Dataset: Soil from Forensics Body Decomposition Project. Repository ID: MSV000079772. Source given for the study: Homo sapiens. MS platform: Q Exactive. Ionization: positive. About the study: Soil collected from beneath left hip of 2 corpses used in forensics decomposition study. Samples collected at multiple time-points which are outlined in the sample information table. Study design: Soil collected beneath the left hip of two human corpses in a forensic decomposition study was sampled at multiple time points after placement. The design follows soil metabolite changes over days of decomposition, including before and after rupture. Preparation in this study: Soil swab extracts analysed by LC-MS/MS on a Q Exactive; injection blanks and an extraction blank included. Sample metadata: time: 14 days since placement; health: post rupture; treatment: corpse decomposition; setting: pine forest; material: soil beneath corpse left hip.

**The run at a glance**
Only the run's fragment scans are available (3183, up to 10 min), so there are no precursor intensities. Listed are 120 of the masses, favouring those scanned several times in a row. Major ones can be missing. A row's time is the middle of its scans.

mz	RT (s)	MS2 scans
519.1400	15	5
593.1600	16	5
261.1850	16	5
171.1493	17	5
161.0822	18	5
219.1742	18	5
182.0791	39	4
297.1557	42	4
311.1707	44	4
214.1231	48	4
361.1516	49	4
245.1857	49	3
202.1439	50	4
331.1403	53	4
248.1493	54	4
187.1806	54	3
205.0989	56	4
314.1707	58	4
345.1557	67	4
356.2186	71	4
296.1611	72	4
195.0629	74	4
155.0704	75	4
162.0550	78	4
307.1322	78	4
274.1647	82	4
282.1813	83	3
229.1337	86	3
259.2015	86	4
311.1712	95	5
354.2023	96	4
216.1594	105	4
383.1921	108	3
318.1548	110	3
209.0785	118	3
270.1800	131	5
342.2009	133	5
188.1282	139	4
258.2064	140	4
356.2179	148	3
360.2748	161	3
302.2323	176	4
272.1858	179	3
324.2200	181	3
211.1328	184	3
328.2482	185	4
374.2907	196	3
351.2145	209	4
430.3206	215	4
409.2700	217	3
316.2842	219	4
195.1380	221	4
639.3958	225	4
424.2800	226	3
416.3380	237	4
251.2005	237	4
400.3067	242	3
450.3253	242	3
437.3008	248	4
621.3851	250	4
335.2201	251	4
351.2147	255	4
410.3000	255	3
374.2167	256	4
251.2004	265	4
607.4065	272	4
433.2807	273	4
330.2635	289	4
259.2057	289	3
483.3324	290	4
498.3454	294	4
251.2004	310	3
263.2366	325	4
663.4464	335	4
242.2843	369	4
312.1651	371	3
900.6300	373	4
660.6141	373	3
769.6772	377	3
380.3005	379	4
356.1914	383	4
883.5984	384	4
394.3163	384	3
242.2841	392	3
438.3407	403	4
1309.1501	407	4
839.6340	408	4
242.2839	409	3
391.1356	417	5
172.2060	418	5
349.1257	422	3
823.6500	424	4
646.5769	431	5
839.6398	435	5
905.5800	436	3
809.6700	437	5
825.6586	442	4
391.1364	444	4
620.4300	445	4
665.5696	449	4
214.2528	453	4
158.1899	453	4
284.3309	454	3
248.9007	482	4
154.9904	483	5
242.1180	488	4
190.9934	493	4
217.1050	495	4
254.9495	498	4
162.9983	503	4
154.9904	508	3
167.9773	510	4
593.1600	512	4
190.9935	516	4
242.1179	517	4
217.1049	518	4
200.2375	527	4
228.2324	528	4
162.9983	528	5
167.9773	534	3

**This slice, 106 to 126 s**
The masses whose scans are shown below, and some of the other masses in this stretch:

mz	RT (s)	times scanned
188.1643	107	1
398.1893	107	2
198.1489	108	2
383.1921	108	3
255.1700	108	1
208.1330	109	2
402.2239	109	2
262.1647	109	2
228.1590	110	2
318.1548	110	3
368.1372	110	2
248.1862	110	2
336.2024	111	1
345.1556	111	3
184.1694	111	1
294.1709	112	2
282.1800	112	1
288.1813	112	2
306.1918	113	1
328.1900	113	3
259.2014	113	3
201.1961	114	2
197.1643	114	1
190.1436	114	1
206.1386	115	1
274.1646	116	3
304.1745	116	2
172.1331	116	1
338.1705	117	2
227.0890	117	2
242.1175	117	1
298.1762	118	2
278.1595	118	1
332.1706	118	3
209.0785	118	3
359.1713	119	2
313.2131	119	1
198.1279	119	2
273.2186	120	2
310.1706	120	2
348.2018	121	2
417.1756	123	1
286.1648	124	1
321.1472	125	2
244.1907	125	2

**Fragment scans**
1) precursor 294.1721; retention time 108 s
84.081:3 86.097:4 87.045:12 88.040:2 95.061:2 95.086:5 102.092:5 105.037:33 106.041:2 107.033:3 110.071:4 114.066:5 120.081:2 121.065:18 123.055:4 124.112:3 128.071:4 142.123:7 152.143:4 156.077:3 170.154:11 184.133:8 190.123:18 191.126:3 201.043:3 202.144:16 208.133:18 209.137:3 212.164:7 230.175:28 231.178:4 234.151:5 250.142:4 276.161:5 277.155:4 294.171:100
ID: Losses from the precursor: C2H4O2 to 234.151. Small ions: 152.143 C10H18N+, 142.123 C8H16NO+, 128.071 C6H10NO2+, 124.112 C8H14N+, 121.065 C8H9O+, 120.081 C8H10N+, 110.071 C5H8N3+, 102.092 C5H12NO+, 95.086 C7H11+, 95.061 C5H7N2+, 88.040 C3H6NO2+, 87.045 C4H7O2+, 86.097 C5H12N+, 84.081 C5H10N+. Candidate ion formulas, none certain: C13H28NO4S+ 0.31. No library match.

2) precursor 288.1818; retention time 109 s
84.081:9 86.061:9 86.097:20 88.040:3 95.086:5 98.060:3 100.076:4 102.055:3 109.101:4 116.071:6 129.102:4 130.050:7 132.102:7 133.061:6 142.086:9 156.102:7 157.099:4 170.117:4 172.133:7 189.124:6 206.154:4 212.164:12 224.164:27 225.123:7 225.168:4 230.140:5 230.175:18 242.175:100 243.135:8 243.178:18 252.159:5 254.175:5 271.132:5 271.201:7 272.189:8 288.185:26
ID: Small ions: 132.102 C6H14NO2+, 130.050 C5H8NO3+, 116.071 C5H10NO2+, 95.086 C7H11+, 86.097 C5H12N+, 86.061 C4H8NO+, 84.081 C5H10N+. Often a marker: 86.097 (leucine or isoleucine immonium); isomers are possible. No formula scored well. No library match.

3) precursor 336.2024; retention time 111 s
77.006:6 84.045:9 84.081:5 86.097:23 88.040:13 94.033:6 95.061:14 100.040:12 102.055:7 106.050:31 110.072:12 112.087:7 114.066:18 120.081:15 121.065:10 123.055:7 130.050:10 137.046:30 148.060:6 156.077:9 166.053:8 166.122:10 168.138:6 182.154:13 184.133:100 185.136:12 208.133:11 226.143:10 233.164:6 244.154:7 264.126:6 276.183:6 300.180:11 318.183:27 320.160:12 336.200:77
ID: Small ions: 156.077 C6H10N3O2+, 137.046 C5H5N4O+, 130.050 C5H8NO3+, 123.055 C6H7N2O+, 121.065 C8H9O+, 120.081 C8H10N+, 114.066 C4H8N3O+, 112.087 C5H10N3+, 110.072 C5H8N3+, 106.050 C3H8NO3+, 102.055 C4H8NO2+, 100.040 C4H6NO2+, 95.061 C5H7N2+, 88.040 C3H6NO2+, 86.097 C5H12N+, 84.081 C5H10N+, 84.045 C4H6NO+. Often a marker: 120.081 (phenylalanine immonium), 86.097 (leucine or isoleucine immonium); isomers are possible. Candidate ion formulas, none certain: C15H30NO7+ 0.13; C16H26N5O3+ 0.12. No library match.

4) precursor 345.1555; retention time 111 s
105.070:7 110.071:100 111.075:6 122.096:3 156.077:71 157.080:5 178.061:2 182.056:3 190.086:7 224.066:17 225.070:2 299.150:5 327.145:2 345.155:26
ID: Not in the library, but it fragments like a known compound (O=C(CCc1ccccc1)NC(Cc1cnc[nH]1)C(=O)O) offset by +57.0215 = +C2H3NO. That gives C17H20N4O4 ([M+H]+). The link is tentative.
Fragment ions: 105.070 C8H9+; 110.071 C5H8N3+; 156.077 C6H10N3O2+; 299.150 C16H19N4O2+ (CH2O2 lost); 327.145 C17H19N4O3+ (H2O lost); 345.155 C17H21N4O4+ precursor

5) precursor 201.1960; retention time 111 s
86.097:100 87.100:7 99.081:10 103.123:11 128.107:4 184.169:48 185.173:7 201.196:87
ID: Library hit: CCCCCC(=O)NCCCCCN; C11H24N2O; [M+H]+.
Fragment ions: 86.097 C5H12N+ (piece *CCCCCN); 99.081 C6H11O+ (piece *C(=O)CCCCC); 103.123 C5H15N2+ (piece *NCCCCCN); 128.107 C7H14NO+ (piece *CNC(=O)CCCCC); 184.169 C11H22NO+ (NH3 lost); 201.196 C11H25N2O+ precursor

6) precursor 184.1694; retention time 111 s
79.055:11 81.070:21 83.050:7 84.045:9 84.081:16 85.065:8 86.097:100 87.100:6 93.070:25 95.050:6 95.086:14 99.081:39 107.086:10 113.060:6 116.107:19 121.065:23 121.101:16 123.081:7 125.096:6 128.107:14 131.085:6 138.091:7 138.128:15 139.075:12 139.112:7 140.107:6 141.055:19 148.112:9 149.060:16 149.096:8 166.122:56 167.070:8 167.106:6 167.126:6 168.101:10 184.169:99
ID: Comes out with scan 5, and together they fit one molecule, C11H24N2O, as [M+H]+ there and [M+H-NH3]+ here. That would make the ion C11H22NO+.
Fragment ions: 79.055 C6H7+; 81.070 C6H9+; 83.050 C5H7O+; 84.045 C4H6NO+; 84.081 C5H10N+; 85.065 C5H9O+ (C6H13N lost); 86.097 C5H12N+ (C6H10O lost); 93.070 C7H9+; 95.050 C6H7O+; 95.086 C7H11+ (C4H11NO lost); 99.081 C6H11O+ (C5H11N lost); 107.086 C8H11+; 116.107 C6H14NO+ (C5H8 lost); 128.107 C7H14NO+ (C4H8 lost); 138.128 C9H16N+ (C2H6O lost); 139.112 C9H15O+ (C2H7N lost); 140.107 C8H14NO+ (C3H8 lost); 184.169 C11H22NO+ precursor

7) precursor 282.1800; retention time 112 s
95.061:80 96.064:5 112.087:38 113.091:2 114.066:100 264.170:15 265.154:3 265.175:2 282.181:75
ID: Likely formula C14H23N3O3 ([M+H]+, ion C14H24N3O3+). (p = 0.88).
Possible structures for C14H23N3O3 [M+H]+ (probability): 15% O=C(O)CCCCCCCC(=O)NCCc1cnc[nH]1 (in silico); 85% not listed
Fragment ions: 95.061 C5H7N2+; 112.087 C5H10N3+; 114.066 C4H8N3O+; 264.170 C14H22N3O2+ (H2O lost); 282.181 C14H24N3O3+ precursor

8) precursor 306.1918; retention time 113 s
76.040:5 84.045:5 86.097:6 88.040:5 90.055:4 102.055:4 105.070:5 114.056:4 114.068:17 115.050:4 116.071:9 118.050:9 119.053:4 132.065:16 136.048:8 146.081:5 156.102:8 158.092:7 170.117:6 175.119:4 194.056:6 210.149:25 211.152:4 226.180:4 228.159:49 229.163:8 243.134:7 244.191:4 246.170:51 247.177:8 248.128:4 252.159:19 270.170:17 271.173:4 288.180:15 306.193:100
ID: Best ion formula, uncertain: C14H28NO6+. This ion alone may not settle the call. (p = 0.75).
Fragment ions: 76.040 C2H6NO2+; 84.045 C4H6NO+; 86.097 C5H12N+; 88.040 C3H6NO2+; 90.055 C3H8NO2+; 102.055 C4H8NO2+; 105.070 C8H9+; 114.056 C5H8NO2+; 116.071 C5H10NO2+; 118.050 C4H8NO3+; 132.065 C5H10NO3+; 146.081 C6H12NO3+; 156.102 C8H14NO2+; 170.117 C9H16NO2+; 210.149 C12H20NO2+; 226.180 C13H24NO2+ (CH4O4 lost); 228.159 C12H22NO3+ (C2H6O3 lost); 244.191 C13H26NO3+ (CH2O3 lost); 246.170 C12H24NO4+ (C2H4O2 lost); 252.159 C14H22NO3+ (3 H2O lost); 270.170 C14H24NO4+ (2 H2O lost); 288.180 C14H26NO5+ (H2O lost); 306.193 C14H28NO6+ precursor

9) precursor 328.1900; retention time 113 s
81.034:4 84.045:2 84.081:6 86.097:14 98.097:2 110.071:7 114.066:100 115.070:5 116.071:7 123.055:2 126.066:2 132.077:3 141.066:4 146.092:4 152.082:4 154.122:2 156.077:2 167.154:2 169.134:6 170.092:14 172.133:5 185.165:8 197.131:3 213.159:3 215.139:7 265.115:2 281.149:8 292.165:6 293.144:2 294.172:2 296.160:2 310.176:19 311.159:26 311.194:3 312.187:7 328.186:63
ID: Small ions: 169.134 C9H17N2O+, 116.071 C5H10NO2+, 114.066 C4H8N3O+, 110.071 C5H8N3+, 86.097 C5H12N+, 84.081 C5H10N+. Candidate ion formulas, none certain: C14H27N5O2P+ 0.53. If right, neutral C14H26N5O2P, [M+H]+. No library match.

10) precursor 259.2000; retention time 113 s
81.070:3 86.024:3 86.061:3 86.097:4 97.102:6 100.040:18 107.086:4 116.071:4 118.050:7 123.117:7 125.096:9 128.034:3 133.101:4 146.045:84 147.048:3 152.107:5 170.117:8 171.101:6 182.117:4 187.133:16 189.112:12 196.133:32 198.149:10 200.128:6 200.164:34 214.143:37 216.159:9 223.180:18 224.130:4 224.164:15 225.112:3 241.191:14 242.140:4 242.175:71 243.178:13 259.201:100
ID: Likely formula C13H26N2O3 ([M+H]+, ion C13H27N2O3+). (p = 0.95). Likely class: Fatty Acyls.
Possible structures for C13H26N2O3 [M+H]+ (probability): 15% NCCCCNC(=O)CCCCCCCC(=O)O (in silico); 85% not listed
Fragment ions: 81.070 C6H9+; 86.024 C3H4NO2+; 86.097 C5H12N+; 97.102 C7H13+; 100.040 C4H6NO2+; 107.086 C8H11+; 116.071 C5H10NO2+; 118.050 C4H8NO3+; 123.117 C9H15+; 170.117 C9H16NO2+ (C4H11NO lost); 171.101 C9H15O3+ (C4H12N2 lost); 182.117 C10H16NO2+; 187.133 C10H19O3+ (C3H8N2 lost); 196.133 C11H18NO2+; 198.149 C11H20NO2+ (C2H7NO lost); 200.128 C10H18NO3+ (C3H9N lost); 200.164 C11H22NO2+ (C2H5NO lost); 214.143 C11H20NO3+ (C2H7N lost); 216.159 C11H22NO3+ (C2H5N lost); 223.180 C13H23N2O+ (2 H2O lost); 224.164 C13H22NO2+ (H2O + NH3 lost); 241.191 C13H25N2O2+ (H2O lost); 242.175 C13H24NO3+ (NH3 lost); 259.201 C13H27N2O3+ precursor

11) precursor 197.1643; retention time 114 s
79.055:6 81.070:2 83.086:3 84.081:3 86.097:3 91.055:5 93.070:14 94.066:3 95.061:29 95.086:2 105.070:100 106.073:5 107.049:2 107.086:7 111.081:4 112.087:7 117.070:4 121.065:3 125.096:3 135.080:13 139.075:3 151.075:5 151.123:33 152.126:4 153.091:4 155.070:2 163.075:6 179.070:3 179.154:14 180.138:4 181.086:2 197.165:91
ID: Best ion formula, uncertain: C11H21N2O+. (p = 0.57).
Fragment ions: 79.055 C6H7+; 91.055 C7H7+; 93.070 C7H9+; 95.061 C5H7N2+; 105.070 C8H9+; 107.086 C8H11+ (C3H10N2O lost); 151.123 C9H15N2+ (C2H6O lost); 179.154 C11H19N2+ (H2O lost); 197.165 C11H21N2O+ precursor

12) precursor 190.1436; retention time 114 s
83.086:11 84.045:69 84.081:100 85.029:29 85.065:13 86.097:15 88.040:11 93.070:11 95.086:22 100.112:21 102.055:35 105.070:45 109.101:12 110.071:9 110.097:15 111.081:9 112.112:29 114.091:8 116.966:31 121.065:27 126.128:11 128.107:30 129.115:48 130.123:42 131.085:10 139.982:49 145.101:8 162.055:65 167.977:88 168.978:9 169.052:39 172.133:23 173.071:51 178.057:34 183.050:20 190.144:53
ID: Likely formula C9H19NO3 ([M+H]+, ion C9H20NO3+). (p = 0.70).
Fragment ions: 83.086 C6H11+; 84.045 C4H6NO+; 84.081 C5H10N+; 85.029 C4H5O2+; 85.065 C5H9O+; 86.097 C5H12N+; 88.040 C3H6NO2+; 93.070 C7H9+; 95.086 C7H11+; 100.112 C6H14N+ (C3H6O3 lost); 102.055 C4H8NO2+ (C5H12O lost); 105.070 C8H9+; 109.101 C8H13+; 110.097 C7H12N+; 111.081 C7H11O+; 112.112 C7H14N+ (C2H6O3 lost); 114.091 C6H12NO+ (C3H8O2 lost); 126.128 C8H16N+ (CH2O2 + H2O lost); 128.107 C7H14NO+ (C2H6O2 lost); 130.123 C7H16NO+ (C2H4O2 lost); 172.133 C9H18NO2+ (H2O lost); 190.144 C9H20NO3+ precursor

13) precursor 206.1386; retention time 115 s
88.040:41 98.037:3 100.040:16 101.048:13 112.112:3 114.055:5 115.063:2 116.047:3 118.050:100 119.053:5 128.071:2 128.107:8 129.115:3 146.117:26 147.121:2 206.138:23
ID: Ion formula C9H20NO4+; adduct and structure open. (p = 0.99).
Fragment ions: 88.040 C3H6NO2+; 100.040 C4H6NO2+; 118.050 C4H8NO3+ (C5H12O lost); 128.107 C7H14NO+ (C2H6O3 lost); 146.117 C7H16NO2+ (C2H4O2 lost); 206.138 C9H20NO4+ precursor

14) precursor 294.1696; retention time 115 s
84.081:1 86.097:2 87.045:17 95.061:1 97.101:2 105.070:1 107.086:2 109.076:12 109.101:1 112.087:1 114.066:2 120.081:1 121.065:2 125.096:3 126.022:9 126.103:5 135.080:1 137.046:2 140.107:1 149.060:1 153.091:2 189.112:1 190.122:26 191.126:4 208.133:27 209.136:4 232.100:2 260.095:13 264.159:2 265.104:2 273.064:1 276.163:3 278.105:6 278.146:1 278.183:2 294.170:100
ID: Ion formula C16H24NO4+; adduct and structure open. (p = 0.94).
Fragment ions: 84.081 C5H10N+; 86.097 C5H12N+; 87.045 C4H7O2+; 97.101 C7H13+; 107.086 C8H11+; 109.101 C8H13+; 120.081 C8H10N+; 121.065 C8H9O+; 140.107 C8H14NO+; 153.091 C9H13O2+; 190.122 C12H16NO+; 208.133 C12H18NO2+ (C4H6O2 lost); 294.170 C16H24NO4+ precursor

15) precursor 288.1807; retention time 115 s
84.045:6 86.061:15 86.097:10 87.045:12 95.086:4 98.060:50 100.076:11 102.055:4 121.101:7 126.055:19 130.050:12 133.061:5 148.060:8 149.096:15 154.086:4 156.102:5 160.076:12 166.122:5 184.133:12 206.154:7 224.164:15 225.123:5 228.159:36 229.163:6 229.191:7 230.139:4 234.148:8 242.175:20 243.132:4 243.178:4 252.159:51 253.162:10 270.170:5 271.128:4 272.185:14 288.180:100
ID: Ion formula C14H26NO5+; adduct and structure open. (p = 1.00).
Fragment ions: 84.045 C4H6NO+; 86.061 C4H8NO+; 86.097 C5H12N+; 87.045 C4H7O2+; 95.086 C7H11+; 98.060 C5H8NO+; 100.076 C5H10NO+; 102.055 C4H8NO2+; 126.055 C6H8NO2+; 130.050 C5H8NO3+; 148.060 C5H10NO4+; 149.096 C10H13O+; 154.086 C8H12NO2+; 156.102 C8H14NO2+; 166.122 C10H16NO+; 184.133 C10H18NO2+; 206.154 C13H20NO+; 224.164 C13H22NO2+ (CH2O2 + H2O lost); 228.159 C12H22NO3+ (C2H4O2 lost); 230.139 C11H20NO4+ (C3H6O lost); 234.148 C14H20NO2+ (3 H2O lost); 242.175 C13H24NO3+ (CH2O2 lost); 252.159 C14H22NO3+ (2 H2O lost); 270.170 C14H24NO4+ (H2O lost); 288.180 C14H26NO5+ precursor

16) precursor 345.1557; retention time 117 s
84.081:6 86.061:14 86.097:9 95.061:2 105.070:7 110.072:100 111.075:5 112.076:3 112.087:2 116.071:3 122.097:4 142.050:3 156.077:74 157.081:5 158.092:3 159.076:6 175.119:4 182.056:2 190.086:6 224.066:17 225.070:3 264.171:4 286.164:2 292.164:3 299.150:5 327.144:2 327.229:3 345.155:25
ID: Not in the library, but it fragments like a known compound (O=C(CCc1ccccc1)NC(Cc1cnc[nH]1)C(=O)O) offset by +57.0215 = +C2H3NO. Formula C17H20N4O4, [M+H]+. The link is tentative.
Fragment ions: 95.061 C5H7N2+; 105.070 C8H9+; 110.072 C5H8N3+; 156.077 C6H10N3O2+; 299.150 C16H19N4O2+ (CH2O2 lost); 345.155 C17H21N4O4+ precursor

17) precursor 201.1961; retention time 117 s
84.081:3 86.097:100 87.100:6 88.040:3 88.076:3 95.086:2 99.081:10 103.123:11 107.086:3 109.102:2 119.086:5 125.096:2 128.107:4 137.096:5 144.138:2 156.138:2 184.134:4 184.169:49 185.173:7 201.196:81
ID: Level 3: C11H24N2O | [M+H]+ | CCCCCC(=O)NCCCCCN or isomer.
Fragment ions: 86.097 C5H12N+; 99.081 C6H11O+; 103.123 C5H15N2+ (C6H10O lost); 128.107 C7H14NO+ (C4H11N lost); 184.169 C11H22NO+ (NH3 lost); 201.196 C11H25N2O+ precursor

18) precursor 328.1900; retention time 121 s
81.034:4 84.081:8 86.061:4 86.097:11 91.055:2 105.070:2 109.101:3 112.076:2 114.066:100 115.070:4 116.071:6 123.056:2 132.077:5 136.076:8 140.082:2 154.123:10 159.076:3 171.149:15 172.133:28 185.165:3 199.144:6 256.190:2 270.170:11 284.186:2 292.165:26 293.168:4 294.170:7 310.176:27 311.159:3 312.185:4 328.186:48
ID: Small ions: 136.076 C8H10NO+, 116.071 C5H10NO2+, 114.066 C4H8N3O+, 86.097 C5H12N+, 84.081 C5H10N+. No formula scored well. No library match.

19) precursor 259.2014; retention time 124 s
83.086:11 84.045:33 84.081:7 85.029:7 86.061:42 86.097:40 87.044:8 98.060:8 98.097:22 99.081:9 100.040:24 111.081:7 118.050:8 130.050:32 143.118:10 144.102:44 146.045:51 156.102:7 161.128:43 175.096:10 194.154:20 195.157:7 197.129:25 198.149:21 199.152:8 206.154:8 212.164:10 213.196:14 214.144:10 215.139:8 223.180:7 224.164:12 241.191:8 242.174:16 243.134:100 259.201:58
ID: Best ion formula, uncertain: C13H27N2O3+. (p = 0.72).
Fragment ions: 83.086 C6H11+; 84.045 C4H6NO+; 84.081 C5H10N+; 85.029 C4H5O2+; 86.061 C4H8NO+; 86.097 C5H12N+; 87.044 C4H7O2+; 98.060 C5H8NO+; 98.097 C6H12N+; 99.081 C6H11O+; 100.040 C4H6NO2+; 111.081 C7H11O+; 118.050 C4H8NO3+; 130.050 C5H8NO3+; 143.118 C7H15N2O+; 144.102 C7H14NO2+; 156.102 C8H14NO2+; 161.128 C7H17N2O2+ (C6H10O lost); 194.154 C12H20NO+; 197.129 C10H17N2O2+; 198.149 C11H20NO2+ (C2H7NO lost); 206.154 C13H20NO+ (2 H2O + NH3 lost); 212.164 C12H22NO2+ (CH5NO lost); 213.196 C12H25N2O+ (CH2O2 lost); 214.144 C11H20NO3+ (C2H7N lost); 215.139 C10H19N2O3+ (C3H8 lost); 223.180 C13H23N2O+ (2 H2O lost); 224.164 C13H22NO2+ (H2O + NH3 lost); 241.191 C13H25N2O2+ (H2O lost); 259.201 C13H27N2O3+ precursor

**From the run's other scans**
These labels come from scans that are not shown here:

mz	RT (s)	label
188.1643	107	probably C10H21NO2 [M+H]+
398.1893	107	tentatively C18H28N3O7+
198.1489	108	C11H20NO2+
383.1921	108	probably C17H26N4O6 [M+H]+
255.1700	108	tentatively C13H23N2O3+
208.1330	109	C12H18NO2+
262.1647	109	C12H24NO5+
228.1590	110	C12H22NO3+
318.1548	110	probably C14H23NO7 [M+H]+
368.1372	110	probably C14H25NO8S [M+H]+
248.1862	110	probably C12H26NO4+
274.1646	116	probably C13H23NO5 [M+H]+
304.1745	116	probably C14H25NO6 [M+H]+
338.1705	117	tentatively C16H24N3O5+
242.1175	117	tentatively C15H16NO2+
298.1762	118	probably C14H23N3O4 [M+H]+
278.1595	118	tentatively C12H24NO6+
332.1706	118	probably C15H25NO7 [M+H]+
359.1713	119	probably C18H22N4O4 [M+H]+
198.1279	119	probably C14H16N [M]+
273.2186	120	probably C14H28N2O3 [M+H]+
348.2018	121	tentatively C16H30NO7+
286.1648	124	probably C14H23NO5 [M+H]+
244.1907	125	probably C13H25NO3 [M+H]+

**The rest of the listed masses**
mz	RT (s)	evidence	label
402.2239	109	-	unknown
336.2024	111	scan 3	unknown
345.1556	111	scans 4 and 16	probably C17H20N4O4 [M+H]+
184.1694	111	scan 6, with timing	probably [M+H-NH3]+ of the molecule that gives 201.1961 (putatively CCCCCC(=O)NCCCCCN)
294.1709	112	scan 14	C16H24NO4+
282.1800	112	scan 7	probably C14H23N3O3 [M+H]+
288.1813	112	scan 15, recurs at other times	C14H26NO5+ (perhaps background, or a peak's tail)
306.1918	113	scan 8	tentatively C14H28NO6+
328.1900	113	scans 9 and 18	unknown
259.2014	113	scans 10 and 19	probably C13H26N2O3 [M+H]+
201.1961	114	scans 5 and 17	putatively CCCCCC(=O)NCCCCCN, C11H24N2O [M+H]+
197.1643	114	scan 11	tentatively C11H21N2O+
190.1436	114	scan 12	probably C9H19NO3 [M+H]+
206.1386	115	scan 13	C9H20NO4+
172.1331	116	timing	probably [M+H-H2O]+ of the molecule that gives 190.1436 (C9H19NO3)
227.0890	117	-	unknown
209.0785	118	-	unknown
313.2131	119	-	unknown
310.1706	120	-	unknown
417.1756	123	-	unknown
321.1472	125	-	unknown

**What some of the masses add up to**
- At 114 s, 2 masses probably come from one molecule, putatively CCCCCC(=O)NCCCCCN (C11H24N2O): 201.1961 [M+H]+ and 184.1694 [M+H-NH3]+.
- At 114 s, 2 masses probably come from one molecule, C9H19NO3: 190.1436 [M+H]+ and 172.1331 [M+H-H2O]+.